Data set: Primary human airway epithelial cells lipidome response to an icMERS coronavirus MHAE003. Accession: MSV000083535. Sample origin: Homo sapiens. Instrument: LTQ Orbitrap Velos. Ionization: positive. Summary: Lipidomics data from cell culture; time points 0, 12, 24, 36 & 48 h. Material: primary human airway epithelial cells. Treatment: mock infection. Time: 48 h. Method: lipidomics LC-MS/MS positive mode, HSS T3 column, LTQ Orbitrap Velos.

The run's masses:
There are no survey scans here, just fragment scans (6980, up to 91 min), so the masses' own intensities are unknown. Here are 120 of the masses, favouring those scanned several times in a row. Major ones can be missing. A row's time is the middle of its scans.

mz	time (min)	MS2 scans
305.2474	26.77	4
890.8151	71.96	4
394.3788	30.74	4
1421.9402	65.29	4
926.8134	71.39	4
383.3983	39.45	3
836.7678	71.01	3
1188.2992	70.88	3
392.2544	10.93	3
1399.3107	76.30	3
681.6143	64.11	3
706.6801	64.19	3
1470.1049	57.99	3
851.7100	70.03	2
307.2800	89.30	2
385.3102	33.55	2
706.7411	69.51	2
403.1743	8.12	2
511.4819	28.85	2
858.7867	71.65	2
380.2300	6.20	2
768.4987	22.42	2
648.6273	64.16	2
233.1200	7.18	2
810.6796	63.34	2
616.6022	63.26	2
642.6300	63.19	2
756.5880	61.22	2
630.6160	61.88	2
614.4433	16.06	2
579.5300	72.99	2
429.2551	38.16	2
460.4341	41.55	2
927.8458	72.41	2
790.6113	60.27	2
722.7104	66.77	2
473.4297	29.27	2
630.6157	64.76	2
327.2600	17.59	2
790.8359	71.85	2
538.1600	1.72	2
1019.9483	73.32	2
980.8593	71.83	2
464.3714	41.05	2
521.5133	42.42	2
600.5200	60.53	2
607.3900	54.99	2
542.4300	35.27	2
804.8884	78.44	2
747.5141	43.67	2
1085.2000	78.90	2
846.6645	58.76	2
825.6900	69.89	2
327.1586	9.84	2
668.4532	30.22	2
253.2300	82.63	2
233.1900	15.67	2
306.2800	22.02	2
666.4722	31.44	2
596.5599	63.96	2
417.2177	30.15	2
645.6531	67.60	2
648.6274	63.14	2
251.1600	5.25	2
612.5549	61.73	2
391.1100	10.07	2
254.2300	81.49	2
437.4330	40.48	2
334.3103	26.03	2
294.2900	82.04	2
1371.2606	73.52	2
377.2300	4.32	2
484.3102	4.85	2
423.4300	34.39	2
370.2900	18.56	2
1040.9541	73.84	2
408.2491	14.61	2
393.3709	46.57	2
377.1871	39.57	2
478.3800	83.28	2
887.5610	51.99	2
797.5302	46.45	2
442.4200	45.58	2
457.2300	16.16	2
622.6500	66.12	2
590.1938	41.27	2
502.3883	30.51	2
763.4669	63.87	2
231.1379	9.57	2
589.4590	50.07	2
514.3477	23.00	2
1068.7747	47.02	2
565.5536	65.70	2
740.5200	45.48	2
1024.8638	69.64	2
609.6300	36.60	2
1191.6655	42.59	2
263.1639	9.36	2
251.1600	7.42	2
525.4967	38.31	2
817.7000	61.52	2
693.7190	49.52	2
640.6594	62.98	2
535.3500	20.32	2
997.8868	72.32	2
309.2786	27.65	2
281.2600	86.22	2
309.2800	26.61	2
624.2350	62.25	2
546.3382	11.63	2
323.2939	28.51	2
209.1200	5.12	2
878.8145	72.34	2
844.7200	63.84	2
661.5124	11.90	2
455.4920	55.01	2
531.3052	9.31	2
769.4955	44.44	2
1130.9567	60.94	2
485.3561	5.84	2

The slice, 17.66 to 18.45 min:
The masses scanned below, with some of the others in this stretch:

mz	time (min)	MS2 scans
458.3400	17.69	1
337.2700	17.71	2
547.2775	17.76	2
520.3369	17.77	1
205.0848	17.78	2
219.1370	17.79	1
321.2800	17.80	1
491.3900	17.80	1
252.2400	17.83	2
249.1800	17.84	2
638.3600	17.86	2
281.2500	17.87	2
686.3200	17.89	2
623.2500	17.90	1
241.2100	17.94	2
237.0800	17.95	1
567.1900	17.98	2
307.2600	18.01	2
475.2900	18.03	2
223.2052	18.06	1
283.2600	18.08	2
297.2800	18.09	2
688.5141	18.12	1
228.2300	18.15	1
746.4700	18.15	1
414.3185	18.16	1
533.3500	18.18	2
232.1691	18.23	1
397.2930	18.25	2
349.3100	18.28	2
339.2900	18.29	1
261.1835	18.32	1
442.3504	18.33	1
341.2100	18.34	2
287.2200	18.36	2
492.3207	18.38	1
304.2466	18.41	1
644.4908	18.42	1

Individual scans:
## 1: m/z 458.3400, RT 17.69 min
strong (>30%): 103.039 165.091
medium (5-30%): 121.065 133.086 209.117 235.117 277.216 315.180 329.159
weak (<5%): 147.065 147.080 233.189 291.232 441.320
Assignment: Formula candidates: C25H49NO4P+, score 0.10. By mass alone: 103.039 C4H7O3+.

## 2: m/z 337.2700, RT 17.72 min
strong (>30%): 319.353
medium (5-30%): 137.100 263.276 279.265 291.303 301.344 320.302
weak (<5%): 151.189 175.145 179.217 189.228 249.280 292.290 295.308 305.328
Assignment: Ion formula C21H37O3+; adduct and structure open. This scan alone may not settle the call. Some main peaks are unassigned, so the spectrum may be mixed.

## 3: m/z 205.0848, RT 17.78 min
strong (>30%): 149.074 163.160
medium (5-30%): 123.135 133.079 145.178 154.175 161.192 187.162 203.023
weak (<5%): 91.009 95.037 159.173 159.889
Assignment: Ion formula C12H13O3+; adduct and structure open. This scan alone may not settle the call. Some main peaks are unassigned, so the spectrum may be mixed.

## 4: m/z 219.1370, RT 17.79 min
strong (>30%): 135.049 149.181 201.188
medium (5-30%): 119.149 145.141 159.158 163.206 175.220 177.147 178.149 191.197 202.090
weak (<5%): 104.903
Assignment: Ion formula C14H19O2+; adduct and structure open. This scan alone may not settle the call. Some main peaks are unassigned, so the spectrum may be mixed.

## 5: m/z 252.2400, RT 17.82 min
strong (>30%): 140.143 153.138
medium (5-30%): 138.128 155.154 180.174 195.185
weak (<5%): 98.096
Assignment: Ion C15H30N3+, likely [M+H]+ of C15H29N3; structure open. (p = 0.76)

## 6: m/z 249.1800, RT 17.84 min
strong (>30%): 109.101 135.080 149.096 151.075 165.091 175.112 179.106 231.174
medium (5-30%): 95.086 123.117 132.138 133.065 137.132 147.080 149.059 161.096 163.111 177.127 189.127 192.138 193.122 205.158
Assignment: By mass alone: 132.138 C7H18NO+.

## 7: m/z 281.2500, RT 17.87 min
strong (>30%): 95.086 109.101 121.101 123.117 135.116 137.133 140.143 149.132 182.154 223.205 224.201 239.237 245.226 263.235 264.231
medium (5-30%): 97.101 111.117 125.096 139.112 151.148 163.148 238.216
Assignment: No confident match or formula.

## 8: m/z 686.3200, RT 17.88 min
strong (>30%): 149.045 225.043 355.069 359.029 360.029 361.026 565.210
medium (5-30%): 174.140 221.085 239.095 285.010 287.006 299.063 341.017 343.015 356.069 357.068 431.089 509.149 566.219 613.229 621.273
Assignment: Not annotated.

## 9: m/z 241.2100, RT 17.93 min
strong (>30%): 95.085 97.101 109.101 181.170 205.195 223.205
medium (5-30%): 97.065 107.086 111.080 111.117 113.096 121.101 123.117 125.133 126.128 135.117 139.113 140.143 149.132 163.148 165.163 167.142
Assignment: No annotation.

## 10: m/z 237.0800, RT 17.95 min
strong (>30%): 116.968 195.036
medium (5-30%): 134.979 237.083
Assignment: Reads as inorganic or metal-containing ion. (p = 0.93)

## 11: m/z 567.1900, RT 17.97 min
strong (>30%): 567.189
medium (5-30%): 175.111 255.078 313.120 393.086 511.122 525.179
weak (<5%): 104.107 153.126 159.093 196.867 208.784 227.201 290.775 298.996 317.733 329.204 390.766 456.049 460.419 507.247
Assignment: Precursor loses C2H2O to 525.179. By mass alone: 104.107 C5H14NO+.

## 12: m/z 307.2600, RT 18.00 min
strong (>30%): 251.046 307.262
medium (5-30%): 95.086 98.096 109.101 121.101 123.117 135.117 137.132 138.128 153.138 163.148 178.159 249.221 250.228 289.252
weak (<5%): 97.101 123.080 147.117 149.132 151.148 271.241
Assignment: Tentative composition C20H35O2+. This scan alone may not settle the call. (p = 0.75)

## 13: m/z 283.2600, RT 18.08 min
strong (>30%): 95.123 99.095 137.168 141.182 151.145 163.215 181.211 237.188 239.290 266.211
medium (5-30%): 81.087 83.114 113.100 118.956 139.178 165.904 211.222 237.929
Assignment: Ion formula C18H35O2+; adduct and structure open. This scan alone may not settle the call. Some main peaks are unassigned, so the spectrum may be mixed.

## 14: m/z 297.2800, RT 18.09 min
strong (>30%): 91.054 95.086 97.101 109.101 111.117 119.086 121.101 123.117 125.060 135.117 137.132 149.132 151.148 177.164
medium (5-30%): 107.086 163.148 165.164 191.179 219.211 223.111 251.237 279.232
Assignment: Formula candidates: C19H37O2+, score 0.18. By mass alone: 137.132 C10H17+, 123.117 C9H15+, 109.101 C8H13+, 95.086 C7H11+, 91.054 C7H7+. Often a marker: 91.054 (benzyl or tropylium); isomers are possible.

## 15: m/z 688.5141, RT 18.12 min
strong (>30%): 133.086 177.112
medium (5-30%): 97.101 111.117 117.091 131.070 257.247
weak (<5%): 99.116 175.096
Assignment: [M+NH4]+ of C34H70O12; a weak lead is CCCCCCCCCCCCOCCOCCOCCOCCOCCOCCOCCOCCOCCOCCOCCO or something close to it. (p = 0.69)

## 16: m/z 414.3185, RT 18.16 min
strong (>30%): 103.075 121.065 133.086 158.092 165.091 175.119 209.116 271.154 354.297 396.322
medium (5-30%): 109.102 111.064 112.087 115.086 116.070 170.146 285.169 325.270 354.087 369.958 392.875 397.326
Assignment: Tentative composition C23H44NO5+. (p = 0.79)

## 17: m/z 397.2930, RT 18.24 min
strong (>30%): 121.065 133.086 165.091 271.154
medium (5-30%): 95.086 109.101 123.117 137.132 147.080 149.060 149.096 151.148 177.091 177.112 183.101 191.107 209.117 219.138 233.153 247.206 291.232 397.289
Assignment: [M+H]+ of C23H40O5; a weak lead is nonoxynol 4, CCCCCCCCCc1ccc(OCCOCCOCCOCCO)cc1 or something close to it. (p = 0.51).
Chance of each structure for C23H40O5 [M+H]+:
  nonoxynol 4, CCCCCCCCCc1ccc(OCCOCCOCCOCCO)cc1 0.09
  CCCCCCC(C)(C)c1ccc(OCCOCCOCCOCCO)cc1 0.06
  none of these 0.85

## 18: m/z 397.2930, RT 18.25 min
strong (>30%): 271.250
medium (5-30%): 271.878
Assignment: Ion formula C23H41O5+; adduct and structure open. This scan alone may not settle the call.

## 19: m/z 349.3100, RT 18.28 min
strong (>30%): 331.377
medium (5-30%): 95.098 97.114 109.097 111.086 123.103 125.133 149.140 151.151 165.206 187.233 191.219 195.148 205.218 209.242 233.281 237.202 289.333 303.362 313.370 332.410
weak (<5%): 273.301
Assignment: Ion formula C23H41O2+; adduct and structure open. This scan alone may not settle the call. Some main peaks are unassigned, so the spectrum may be mixed.

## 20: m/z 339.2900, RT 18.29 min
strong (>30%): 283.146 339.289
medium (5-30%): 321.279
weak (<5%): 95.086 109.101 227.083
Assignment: Tentative composition C21H39O3+. Some main peaks are unassigned, so the spectrum may be mixed.

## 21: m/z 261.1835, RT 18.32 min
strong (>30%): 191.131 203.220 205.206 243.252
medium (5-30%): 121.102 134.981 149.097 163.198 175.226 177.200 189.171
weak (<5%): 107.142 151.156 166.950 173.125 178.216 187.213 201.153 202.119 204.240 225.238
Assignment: Ion formula C17H25O2+; adduct and structure open. This scan alone may not settle the call. Some main peaks are unassigned, so the spectrum may be mixed.

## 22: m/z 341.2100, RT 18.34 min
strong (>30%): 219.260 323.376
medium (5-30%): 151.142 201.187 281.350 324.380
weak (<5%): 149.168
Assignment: Ion formula C22H29O3+; adduct and structure open. This scan alone may not settle the call. Some main peaks are unassigned, so the spectrum may be mixed.

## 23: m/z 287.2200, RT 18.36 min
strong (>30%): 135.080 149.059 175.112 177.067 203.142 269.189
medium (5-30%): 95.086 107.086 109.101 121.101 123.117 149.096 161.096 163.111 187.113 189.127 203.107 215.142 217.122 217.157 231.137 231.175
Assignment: By mass alone: 123.117 C9H15+, 109.101 C8H13+, 95.086 C7H11+.

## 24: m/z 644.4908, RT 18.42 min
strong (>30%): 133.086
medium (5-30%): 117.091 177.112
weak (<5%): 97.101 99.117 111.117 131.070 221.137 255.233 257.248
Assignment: [M+NH4]+ of C32H66O11; a weak lead is CCCCCCCCCCCCOCCOCCOCCOCCOCCOCCOCCOCCOCCOCCO or something close to it. (p = 0.70)

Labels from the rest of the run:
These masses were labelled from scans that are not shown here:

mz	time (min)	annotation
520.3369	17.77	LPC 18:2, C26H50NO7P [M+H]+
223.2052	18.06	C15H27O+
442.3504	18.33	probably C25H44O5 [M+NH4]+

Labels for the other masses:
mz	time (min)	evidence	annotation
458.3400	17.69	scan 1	no label
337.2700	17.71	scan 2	probably C21H37O3+ (the spectrum may be mixed)
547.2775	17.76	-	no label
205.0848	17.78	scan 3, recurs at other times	probably C12H13O3+ (the spectrum may be mixed) (perhaps background, or a peak's tail)
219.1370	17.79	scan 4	probably C14H19O2+ (the spectrum may be mixed)
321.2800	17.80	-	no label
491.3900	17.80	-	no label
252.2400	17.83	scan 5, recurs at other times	probably C15H29N3 [M+H]+ (perhaps background, or a peak's tail)
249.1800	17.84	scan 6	no label
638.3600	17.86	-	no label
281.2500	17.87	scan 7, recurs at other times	no label (perhaps background, or a peak's tail)
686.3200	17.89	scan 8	no label
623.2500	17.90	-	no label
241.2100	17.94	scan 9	no label
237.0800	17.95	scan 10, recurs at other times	probably an inorganic or metal-containing ion (perhaps background, or a peak's tail)
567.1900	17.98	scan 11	no label
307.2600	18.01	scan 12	tentatively C20H35O2+
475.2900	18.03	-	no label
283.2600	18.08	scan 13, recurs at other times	probably C18H35O2+ (the spectrum may be mixed) (perhaps background, or a peak's tail)
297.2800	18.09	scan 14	no label
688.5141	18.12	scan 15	tentatively CCCCCCCCCCCCOCCOCCOCCOCCOCCOCCOCCOCCOCCOCCOCCO or an isomer, C34H70O12 [M+NH4]+, usually a lab contaminant
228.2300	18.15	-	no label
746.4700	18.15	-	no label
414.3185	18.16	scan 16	tentatively C23H44NO5+
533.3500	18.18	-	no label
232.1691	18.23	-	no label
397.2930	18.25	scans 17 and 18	tentatively nonoxynol 4 or an isomer, C23H40O5 [M+H]+, usually a lab contaminant
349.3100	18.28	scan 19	probably C23H41O2+ (the spectrum may be mixed)
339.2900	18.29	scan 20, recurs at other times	tentatively C21H39O3+ (the spectrum may be mixed) (perhaps background, or a peak's tail)
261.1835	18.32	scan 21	probably C17H25O2+ (the spectrum may be mixed)
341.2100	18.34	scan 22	probably C22H29O3+ (the spectrum may be mixed)
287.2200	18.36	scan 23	no label
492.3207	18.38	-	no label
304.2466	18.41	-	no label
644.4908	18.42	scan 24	tentatively CCCCCCCCCCCCOCCOCCOCCOCCOCCOCCOCCOCCOCCOCCO or an isomer, C32H66O11 [M+NH4]+, usually a lab contaminant